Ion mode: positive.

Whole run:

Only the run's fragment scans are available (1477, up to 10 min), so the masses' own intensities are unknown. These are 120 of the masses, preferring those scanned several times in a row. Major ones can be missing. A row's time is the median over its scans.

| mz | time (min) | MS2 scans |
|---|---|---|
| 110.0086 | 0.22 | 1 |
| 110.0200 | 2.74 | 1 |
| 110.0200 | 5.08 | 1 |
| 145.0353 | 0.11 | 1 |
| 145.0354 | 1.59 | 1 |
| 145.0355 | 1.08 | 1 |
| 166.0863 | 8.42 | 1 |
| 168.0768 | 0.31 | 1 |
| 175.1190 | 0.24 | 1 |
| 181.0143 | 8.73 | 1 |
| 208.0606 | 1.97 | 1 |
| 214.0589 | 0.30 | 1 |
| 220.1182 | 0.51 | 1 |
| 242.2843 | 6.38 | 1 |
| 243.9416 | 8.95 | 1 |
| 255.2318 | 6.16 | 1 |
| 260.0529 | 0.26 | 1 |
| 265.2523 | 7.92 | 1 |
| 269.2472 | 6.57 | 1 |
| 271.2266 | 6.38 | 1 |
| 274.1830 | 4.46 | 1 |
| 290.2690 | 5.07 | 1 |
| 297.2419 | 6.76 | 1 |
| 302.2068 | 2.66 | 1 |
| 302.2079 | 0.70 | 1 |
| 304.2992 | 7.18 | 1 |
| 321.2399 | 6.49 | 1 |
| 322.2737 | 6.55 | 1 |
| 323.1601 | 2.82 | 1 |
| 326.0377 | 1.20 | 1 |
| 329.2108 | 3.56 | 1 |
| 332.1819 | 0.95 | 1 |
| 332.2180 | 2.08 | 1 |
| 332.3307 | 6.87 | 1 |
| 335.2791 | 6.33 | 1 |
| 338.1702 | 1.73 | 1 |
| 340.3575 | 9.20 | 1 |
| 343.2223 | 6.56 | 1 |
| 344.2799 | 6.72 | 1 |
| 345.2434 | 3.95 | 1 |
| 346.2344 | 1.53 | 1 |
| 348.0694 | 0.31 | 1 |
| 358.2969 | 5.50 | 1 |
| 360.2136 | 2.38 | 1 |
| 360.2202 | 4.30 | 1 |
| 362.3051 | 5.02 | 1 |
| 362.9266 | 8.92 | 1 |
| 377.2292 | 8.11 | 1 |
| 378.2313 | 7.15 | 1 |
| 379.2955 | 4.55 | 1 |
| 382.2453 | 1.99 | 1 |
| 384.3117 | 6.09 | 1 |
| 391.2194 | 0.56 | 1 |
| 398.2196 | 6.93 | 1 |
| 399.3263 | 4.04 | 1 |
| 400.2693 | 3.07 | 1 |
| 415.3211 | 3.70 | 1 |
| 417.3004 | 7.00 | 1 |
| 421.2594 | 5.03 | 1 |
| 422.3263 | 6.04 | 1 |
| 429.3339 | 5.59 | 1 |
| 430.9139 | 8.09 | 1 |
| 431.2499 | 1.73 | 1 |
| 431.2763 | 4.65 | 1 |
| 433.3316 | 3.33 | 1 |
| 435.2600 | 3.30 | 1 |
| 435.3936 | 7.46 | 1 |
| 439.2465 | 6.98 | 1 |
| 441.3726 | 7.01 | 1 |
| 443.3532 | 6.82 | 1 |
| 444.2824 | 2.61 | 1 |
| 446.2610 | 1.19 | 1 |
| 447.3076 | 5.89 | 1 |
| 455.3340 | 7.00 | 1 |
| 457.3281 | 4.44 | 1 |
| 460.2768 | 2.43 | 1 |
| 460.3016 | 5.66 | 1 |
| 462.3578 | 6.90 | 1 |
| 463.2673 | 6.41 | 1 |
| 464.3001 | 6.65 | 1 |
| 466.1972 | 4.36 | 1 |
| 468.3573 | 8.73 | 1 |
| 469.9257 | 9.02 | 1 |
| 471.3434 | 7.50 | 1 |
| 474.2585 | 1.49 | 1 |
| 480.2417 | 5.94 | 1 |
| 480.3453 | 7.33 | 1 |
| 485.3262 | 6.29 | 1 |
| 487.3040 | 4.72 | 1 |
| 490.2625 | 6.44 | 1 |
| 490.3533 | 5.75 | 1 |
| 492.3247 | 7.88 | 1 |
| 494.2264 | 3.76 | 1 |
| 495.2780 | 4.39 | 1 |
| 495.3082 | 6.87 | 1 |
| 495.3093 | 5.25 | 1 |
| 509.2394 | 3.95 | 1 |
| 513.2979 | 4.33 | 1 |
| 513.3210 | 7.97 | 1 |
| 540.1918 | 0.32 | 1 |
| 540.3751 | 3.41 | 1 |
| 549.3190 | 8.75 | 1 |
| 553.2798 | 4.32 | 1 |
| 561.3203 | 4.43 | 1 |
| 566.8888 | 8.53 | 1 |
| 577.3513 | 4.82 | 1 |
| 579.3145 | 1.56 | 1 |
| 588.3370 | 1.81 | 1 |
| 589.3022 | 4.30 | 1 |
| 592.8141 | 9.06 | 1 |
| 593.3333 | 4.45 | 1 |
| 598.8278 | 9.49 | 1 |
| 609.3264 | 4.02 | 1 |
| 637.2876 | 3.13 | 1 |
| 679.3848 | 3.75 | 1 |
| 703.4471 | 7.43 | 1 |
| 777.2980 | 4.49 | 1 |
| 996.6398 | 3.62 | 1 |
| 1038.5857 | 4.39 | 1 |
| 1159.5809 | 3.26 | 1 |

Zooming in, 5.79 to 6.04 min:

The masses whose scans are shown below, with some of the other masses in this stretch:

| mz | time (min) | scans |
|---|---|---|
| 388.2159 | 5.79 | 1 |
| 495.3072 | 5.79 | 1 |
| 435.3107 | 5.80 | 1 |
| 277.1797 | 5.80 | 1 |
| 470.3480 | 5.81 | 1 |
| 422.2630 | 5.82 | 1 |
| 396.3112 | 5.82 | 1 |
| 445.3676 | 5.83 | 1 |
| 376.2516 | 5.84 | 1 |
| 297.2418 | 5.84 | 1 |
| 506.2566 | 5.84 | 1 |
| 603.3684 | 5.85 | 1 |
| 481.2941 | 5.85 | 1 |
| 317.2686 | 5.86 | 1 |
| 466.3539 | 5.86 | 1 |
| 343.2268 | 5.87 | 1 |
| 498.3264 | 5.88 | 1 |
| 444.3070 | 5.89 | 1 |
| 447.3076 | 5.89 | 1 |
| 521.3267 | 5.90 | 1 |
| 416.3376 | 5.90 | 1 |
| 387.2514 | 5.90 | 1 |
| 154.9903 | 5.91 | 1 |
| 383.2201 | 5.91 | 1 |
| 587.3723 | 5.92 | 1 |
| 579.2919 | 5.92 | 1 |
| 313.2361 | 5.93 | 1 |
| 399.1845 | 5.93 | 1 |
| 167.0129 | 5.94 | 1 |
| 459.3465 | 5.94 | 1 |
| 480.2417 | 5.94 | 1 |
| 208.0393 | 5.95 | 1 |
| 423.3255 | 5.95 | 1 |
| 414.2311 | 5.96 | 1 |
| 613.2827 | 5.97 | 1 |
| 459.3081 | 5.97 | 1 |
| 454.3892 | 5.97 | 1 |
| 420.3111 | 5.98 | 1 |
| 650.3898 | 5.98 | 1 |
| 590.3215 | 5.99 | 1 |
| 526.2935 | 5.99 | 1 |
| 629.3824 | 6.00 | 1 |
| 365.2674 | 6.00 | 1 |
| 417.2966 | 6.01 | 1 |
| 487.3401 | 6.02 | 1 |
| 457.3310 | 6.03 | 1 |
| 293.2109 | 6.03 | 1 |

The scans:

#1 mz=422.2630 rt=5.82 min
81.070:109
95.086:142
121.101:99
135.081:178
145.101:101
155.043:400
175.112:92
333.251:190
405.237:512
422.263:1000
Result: Losses from the precursor: NH3 to 405.237. Fragments: 405.237 C20H34N2NaO5+, 333.251 C18H34N2NaO2+, 155.043 C4H8N2NaO3+, 135.081 C9H11O+. [M+Na]+ of C20H37N3O5; a weak lead is CCCCCCCCCCCCCC(=O)NCC(=O)NC(CC(N)=O)C(=O)O or something close to it. Estimated probability 0.50.
Ranked candidates for C20H37N3O5 [M+Na]+:
CCCCCCCCCCCCCC(=O)NCC(=O)NC(CC(N)=O)C(=O)O (0.12)
none of these (0.88)

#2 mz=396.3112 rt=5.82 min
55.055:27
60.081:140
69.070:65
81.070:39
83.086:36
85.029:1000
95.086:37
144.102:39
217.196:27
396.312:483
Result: The ion is C23H42NO4+. Estimated probability 1.00. Likely class: Fatty Acyls.

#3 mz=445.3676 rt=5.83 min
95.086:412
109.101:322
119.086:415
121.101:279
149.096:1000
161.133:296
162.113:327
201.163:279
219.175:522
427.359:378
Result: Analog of Allobetulin (CC1(C)CCC23CCC4(C)C(CCC5C6(C)CCC(O)C(C)(C)C6CCC54C)C2C1OC3); mass difference +1.9793, +O -CH2. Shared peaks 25, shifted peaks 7. Likely C29H48O3, observed as [M+H]+. The link is tentative.

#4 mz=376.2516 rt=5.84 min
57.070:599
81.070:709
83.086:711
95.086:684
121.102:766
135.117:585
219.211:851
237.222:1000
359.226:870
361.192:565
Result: Likely formula C19H37NO4S ([M+H]+, ion C19H38NO4S+). Estimated probability 0.91.

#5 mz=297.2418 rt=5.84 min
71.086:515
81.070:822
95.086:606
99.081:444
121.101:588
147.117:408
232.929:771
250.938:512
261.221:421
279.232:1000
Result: Peaks explained: 279.232 C18H31O2+, 121.101 C9H13+, 95.086 C7H11+, 81.070 C6H9+. The ion is C18H33O3+. Estimated probability 1.00.

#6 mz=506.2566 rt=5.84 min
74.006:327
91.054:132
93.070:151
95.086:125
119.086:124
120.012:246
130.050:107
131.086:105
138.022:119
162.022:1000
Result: By mass alone: 130.050 C5H8NO3+, 119.086 C9H11+, 95.086 C7H11+, 93.070 C7H9+, 91.054 C7H7+. Formula candidates: C27H40NO6S+, score 0.29.

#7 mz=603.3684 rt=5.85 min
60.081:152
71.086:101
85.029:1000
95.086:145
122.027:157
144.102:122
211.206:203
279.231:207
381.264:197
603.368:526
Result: By mass alone: 95.086 C7H11+, 85.029 C4H5O2+, 71.086 C5H11+, 60.081 C3H10N+.

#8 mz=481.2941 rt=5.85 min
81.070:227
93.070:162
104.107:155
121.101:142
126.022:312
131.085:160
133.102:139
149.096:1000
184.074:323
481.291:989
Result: By mass alone: 131.085 C10H11+, 121.101 C9H13+, 104.107 C5H14NO+, 93.070 C7H9+, 81.070 C6H9+.

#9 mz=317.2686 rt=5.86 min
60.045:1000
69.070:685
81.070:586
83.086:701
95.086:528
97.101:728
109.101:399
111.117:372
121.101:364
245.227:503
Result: Fragments: 245.227 C18H29+, 97.101 C7H13+, 95.086 C7H11+, 83.086 C6H11+, 81.070 C6H9+, 69.070 C5H9+. The ion is C18H37O4+. Estimated probability 1.00. Likely class: Fatty Acyls.

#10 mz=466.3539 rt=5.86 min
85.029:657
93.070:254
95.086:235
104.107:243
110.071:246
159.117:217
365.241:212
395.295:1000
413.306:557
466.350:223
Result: acylcarnitine; CAR 20:3;O; C27H47NO5; [M+H]+.

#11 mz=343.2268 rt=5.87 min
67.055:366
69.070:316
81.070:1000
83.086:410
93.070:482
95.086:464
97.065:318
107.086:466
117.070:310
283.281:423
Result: The ion is C22H31O3+. Estimated probability 1.00.
Ranked candidates for C22H32O4 [M+H-H2O]+:
Iloprost, CC#CCC(C)C(O)C=CC1C(O)CC2CC(=CCCCC(=O)O)CC21 (0.20)
none of these (0.80)

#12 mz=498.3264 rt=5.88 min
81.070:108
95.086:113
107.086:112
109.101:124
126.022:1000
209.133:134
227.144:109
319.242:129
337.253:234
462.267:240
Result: Fragments: 337.253 C24H33O+, 319.242 C24H31+, 209.133 C16H17+, 126.022 C2H8NO3S+, 109.101 C8H13+, 95.086 C7H11+. Likely formula C27H47NO5S ([M+H]+, ion C27H48NO5S+). Estimated probability 0.94. Likely class: Steroids and steroid derivatives.

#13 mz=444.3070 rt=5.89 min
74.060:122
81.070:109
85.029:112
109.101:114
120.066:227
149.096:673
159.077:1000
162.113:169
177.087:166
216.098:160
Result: Fragments: 216.098 C8H14N3O4+, 177.087 C6H13N2O4+, 162.113 C7H16NO3+, 159.077 C6H11N2O3+, 149.096 C10H13O+, 120.066 C4H10NO3+. Tentative composition C22H42N3O6+. Estimated probability 0.82.

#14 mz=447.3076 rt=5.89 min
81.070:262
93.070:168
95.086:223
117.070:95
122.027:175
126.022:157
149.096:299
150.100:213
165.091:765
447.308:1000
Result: By mass alone: 149.096 C10H13O+, 117.070 C9H9+, 95.086 C7H11+, 93.070 C7H9+, 81.070 C6H9+. Formula candidates: C22H43N2O7+, score 0.14.

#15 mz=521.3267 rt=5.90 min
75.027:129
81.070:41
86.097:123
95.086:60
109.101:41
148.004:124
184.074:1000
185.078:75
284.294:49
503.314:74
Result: By mass alone: 95.086 C7H11+, 86.097 C5H12N+.

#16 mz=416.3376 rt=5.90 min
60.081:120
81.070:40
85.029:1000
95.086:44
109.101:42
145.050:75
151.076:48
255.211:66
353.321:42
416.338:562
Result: CAR 16:0;O, C23H45NO5, [M+H]+; acylcarnitine by its class-specific fragments.

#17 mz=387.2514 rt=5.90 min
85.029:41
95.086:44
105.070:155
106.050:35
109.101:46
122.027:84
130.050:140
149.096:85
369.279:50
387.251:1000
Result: Tentative composition C24H35O4+. A better scan would help confirm this. Estimated probability 0.83.

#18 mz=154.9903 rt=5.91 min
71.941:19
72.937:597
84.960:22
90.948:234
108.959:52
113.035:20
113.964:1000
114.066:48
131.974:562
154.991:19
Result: Likely inorganic or metal-containing ion. Estimated probability 0.80.

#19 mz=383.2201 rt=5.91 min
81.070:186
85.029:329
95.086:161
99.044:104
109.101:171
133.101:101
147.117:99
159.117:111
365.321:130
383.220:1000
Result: Tentative composition C22H32NaO4+. Estimated probability 0.76.
Ranked candidates for C22H32O4 [M+Na]+:
11,17-dihydroxy-6-methylpregn-4-ene-3,20-dione, CC(=O)C1(O)CCC2C3CC(C)C4=CC(=O)CCC4(C)C3C(O)CC21C (0.47)
CC12CCC(O)CC1=CCC1C2CCC2(C)C3C4CCC3OC12C(O)O4 (0.05)
none of these (0.48)

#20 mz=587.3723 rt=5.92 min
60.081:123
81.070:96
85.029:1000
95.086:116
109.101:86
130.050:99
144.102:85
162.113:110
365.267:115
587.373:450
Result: By mass alone: 130.050 C5H8NO3+, 95.086 C7H11+, 85.029 C4H5O2+, 81.070 C6H9+, 60.081 C3H10N+.

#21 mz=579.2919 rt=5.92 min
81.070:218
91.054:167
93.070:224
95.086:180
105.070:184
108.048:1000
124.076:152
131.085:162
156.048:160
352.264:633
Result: Tentative composition C27H48O11P+. Another ion of the same compound would help confirm this. Estimated probability 0.62.

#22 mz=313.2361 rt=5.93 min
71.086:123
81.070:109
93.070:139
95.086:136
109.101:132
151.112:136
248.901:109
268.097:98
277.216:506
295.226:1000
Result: Likely formula C18H32O4 ([M+H]+, ion C18H33O4+). Estimated probability 0.76.

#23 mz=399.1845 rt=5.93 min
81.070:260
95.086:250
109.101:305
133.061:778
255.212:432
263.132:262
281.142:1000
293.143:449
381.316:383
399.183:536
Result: By mass alone: 109.101 C8H13+, 95.086 C7H11+, 81.070 C6H9+.

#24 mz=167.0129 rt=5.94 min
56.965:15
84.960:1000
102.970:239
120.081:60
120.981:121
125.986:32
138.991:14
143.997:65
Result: Likely inorganic or metal-containing ion. Estimated probability 0.80.

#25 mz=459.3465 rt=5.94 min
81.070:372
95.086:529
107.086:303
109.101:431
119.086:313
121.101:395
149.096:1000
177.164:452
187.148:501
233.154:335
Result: Likely formula C29H46O4 ([M+H]+, ion C29H47O4+). Estimated probability 0.93.

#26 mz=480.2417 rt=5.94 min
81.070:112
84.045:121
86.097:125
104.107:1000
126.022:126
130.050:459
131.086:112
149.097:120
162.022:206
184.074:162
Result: By mass alone: 149.097 C10H13O+, 130.050 C5H8NO3+, 104.107 C5H14NO+, 86.097 C5H12N+, 84.045 C4H6NO+. Formula candidates: C25H38NO6S+, score 0.31.

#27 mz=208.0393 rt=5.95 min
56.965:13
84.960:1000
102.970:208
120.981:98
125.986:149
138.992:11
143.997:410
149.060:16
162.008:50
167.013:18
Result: Reads as calcium adduct ion (CaC7H10N3O2+). Estimated probability 0.80.

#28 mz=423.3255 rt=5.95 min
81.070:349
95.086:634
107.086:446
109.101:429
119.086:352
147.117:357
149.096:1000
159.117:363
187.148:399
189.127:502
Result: Appears at about the same time as scan 25, and the two masses fit one molecule, C29H46O4, as [M+H]+ there and [M+H-2H2O]+ here. So this ion is probably C29H43O2+.

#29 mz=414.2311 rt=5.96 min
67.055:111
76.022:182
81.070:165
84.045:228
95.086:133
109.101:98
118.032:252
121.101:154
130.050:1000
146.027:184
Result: Tentative composition C21H36NO5S+. Estimated probability 0.60.

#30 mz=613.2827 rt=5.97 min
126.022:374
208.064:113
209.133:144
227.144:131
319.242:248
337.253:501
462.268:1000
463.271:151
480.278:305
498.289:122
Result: [M+NH4]+ of C26H45NO10S2; a weak lead is 3-Sulfocholyltaurine, CC(CCC(=O)NCCS(=O)(=O)O)C1CCC2C3C(O)CC4CC(OS(=O)(=O)O)CCC4(C)C3CC(O)C12C or something close to it. Estimated probability 0.52.
Ranked candidates for C26H45NO10S2 [M+NH4]+:
3-Sulfocholyltaurine, CC(CCC(=O)NCCS(=O)(=O)O)C1CCC2C3C(O)CC4CC(OS(=O)(=O)O)CCC4(C)C3CC(O)C12C (0.28)
CC(CCC(=O)NCCS(=O)(=O)O)C1CCC2C3C(OS(=O)(=O)O)CC4CC(O)CCC4(C)C3CC(O)C12C (0.14)
CC(CCC(=O)NCCS(=O)(=O)O)C1CCC2C3C(O)CC4CC(O)CCC4(C)C3CC(OS(=O)(=O)O)C12C (in silico) (0.03)
none of these (0.55)

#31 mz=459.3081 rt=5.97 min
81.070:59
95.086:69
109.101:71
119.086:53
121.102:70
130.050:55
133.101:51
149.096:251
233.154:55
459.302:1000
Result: By mass alone: 130.050 C5H8NO3+, 121.102 C9H13+, 109.101 C8H13+, 95.086 C7H11+, 81.070 C6H9+. Formula candidates: C28H43O5+, score 0.14.

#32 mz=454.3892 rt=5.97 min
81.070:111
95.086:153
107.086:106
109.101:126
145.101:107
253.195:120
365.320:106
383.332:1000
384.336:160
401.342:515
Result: [M+NH4]+ of C27H48O4: 5beta-cholestane-3alpha,7alpha,12alpha,26-tetrol, CC(CO)CCCC(C)C1CCC2C3C(O)CC4CC(O)CCC4(C)C3CC(O)C12C, or an isomer much like it. Estimated probability 0.93.
Ranked candidates for C27H48O4 [M+NH4]+:
5beta-cholestane-3alpha,7alpha,12alpha,26-tetrol, CC(CO)CCCC(C)C1CCC2C3C(O)CC4CC(O)CCC4(C)C3CC(O)C12C (0.42)
5beta-Cholestane-3alpha,7alpha,12alpha,23-tetrol, CC(C)CC(O)CC(C)C1CCC2C3C(O)CC4CC(O)CCC4(C)C3CC(O)C12C (0.05)
Cholestane-3,7,12,25-tetrol, CC(CCCC(C)(C)O)C1CCC2C3C(O)CC4CC(O)CCC4(C)C3CC(O)C12C (0.04)
5alpha-Cholestane-3alpha,7alpha,16alpha,26-tetrol, CC(CO)CCCC(C)C1C(O)CC2C3C(O)CC4CC(O)CCC4(C)C3CCC21C (0.04)
5beta-cholestane-3alpha,7alpha,12alpha,24-tetrol, CC(C)C(O)CCC(C)C1CCC2C3C(O)CC4CC(O)CCC4(C)C3CC(O)C12C (0.03)
none of these (0.42)

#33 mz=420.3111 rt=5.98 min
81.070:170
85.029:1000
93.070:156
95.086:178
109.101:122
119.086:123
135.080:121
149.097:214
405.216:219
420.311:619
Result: Assigned ions: 149.097 C10H13O+, 85.029 C4H5O2+. The ion is C25H42NO4+. Estimated probability 1.00.

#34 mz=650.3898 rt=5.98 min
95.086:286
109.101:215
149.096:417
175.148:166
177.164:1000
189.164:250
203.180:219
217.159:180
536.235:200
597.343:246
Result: Fragments: 189.164 C14H21+, 177.164 C13H21+, 149.096 C10H13O+, 95.086 C7H11+. Likely formula C35H52O10 ([M+NH4]+, ion C35H56NO10+). Estimated probability 0.90.

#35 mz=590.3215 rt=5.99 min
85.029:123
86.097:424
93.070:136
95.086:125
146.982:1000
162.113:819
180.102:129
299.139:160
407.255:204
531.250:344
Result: Losses from the precursor: C3H9N to 531.250. Tentatively the lipid LPC 22:6 (C30H50NO7P, [M+Na]+). Estimated probability 0.57.

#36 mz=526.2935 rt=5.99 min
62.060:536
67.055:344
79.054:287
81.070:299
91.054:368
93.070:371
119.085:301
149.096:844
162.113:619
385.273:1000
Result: [M+H]+ of LPE 22:6, C27H44NO7P (rule-based lipid annotation).

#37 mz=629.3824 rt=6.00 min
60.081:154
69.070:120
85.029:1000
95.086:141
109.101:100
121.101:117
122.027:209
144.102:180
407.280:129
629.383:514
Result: By mass alone: 144.102 C7H14NO2+, 95.086 C7H11+, 85.029 C4H5O2+, 69.070 C5H9+, 60.081 C3H10N+.

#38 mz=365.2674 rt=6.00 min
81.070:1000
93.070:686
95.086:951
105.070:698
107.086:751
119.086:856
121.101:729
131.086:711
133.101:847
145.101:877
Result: Fragments: 145.101 C11H13+, 133.101 C10H13+, 119.086 C9H11+, 107.086 C8H11+, 95.086 C7H11+, 81.070 C6H9+. Likely formula C22H36O4 ([M+H]+, ion C22H37O4+). Estimated probability 0.85.
Ranked candidates for C22H36O4 [M+H]+:
Ciprostene (calcium salt), CCCCCC(O)C=CC1C(O)CC2(C)CC(=CCCCC(=O)O)CC12 (0.20)
none of these (0.80)

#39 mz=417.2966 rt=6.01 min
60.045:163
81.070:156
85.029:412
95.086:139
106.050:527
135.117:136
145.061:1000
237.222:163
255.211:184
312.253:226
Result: Likely formula C21H40N2O6 ([M+H]+, ion C21H41N2O6+). Estimated probability 0.98.
Ranked candidates for C21H40N2O6 [M+H]+:
CCCCCCCCCCCCCC(O)CC(=O)NCC(=O)NC(CO)C(=O)O (in silico) (0.08)
CC(C)CCCCCCCCCCC(O)CC(=O)NCC(=O)NC(CO)C(=O)O (in silico) (0.05)
none of these (0.87)

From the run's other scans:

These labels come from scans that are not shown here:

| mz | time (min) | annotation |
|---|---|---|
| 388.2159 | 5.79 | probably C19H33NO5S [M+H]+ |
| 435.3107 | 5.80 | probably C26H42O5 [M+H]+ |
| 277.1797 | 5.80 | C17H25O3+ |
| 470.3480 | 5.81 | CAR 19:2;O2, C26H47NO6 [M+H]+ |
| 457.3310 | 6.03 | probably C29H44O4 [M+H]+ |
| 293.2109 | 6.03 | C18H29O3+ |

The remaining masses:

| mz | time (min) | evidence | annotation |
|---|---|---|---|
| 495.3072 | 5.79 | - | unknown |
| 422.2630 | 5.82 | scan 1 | tentatively CCCCCCCCCCCCCC(=O)NCC(=O)NC(CC(N)=O)C(=O)O or an isomer, C20H37N3O5 [M+Na]+ |
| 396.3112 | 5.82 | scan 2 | C23H42NO4+ |
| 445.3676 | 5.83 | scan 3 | probably C29H48O3 [M+H]+ |
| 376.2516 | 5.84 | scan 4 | probably C19H37NO4S [M+H]+ |
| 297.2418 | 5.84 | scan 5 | C18H33O3+ |
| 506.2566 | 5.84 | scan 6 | unknown |
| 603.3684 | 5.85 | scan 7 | unknown |
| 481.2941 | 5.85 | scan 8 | unknown |
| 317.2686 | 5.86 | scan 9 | C18H37O4+ |
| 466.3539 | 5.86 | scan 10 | CAR 20:3;O, C27H47NO5 [M+H]+ |
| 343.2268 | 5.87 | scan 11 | C22H31O3+ |
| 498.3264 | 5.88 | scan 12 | probably C27H47NO5S [M+H]+ |
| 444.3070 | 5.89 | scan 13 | tentatively C22H42N3O6+ |
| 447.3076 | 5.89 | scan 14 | unknown |
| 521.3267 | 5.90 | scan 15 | unknown |
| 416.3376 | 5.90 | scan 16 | CAR 16:0;O, C23H45NO5 [M+H]+ |
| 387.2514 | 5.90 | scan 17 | tentatively C24H35O4+ |
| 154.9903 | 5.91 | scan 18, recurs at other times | probably an inorganic or metal-containing ion (perhaps background, or a peak's tail) |
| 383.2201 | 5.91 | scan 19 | tentatively C22H32NaO4+ |
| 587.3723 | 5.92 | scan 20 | unknown |
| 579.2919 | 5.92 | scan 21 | tentatively C27H48O11P+ |
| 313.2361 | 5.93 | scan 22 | probably C18H32O4 [M+H]+ |
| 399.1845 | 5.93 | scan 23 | unknown |
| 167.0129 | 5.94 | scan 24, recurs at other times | probably an inorganic or metal-containing ion (perhaps background, or a peak's tail) |
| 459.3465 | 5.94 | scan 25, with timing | probably C29H46O4 [M+H]+, though it may just be [M+Na]+ of the molecule that gives 454.3892 (C27H48O4) |
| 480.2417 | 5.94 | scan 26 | unknown |
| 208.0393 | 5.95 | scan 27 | probably a calcium adduct ion |
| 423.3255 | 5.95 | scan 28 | tentatively C29H43O2+ |
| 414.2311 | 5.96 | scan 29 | tentatively C21H36NO5S+ |
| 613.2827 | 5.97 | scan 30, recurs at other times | tentatively 3-Sulfocholyltaurine or an isomer, C26H45NO10S2 [M+NH4]+ (perhaps background, or a peak's tail) |
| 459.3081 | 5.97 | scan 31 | unknown |
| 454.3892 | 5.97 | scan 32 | 5beta-cholestane-3alpha,7alpha,12alpha,26-tetrol or an isomer, C27H48O4 [M+NH4]+ |
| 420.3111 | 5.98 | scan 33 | C25H42NO4+ |
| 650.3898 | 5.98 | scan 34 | probably C35H52O10 [M+NH4]+ |
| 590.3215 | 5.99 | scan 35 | tentatively LPC 22:6, C30H50NO7P [M+Na]+ |
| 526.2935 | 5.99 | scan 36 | LPE 22:6, C27H44NO7P [M+H]+ |
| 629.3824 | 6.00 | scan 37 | unknown |
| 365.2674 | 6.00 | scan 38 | probably C22H36O4 [M+H]+ |
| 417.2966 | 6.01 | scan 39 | probably C21H40N2O6 [M+H]+ |
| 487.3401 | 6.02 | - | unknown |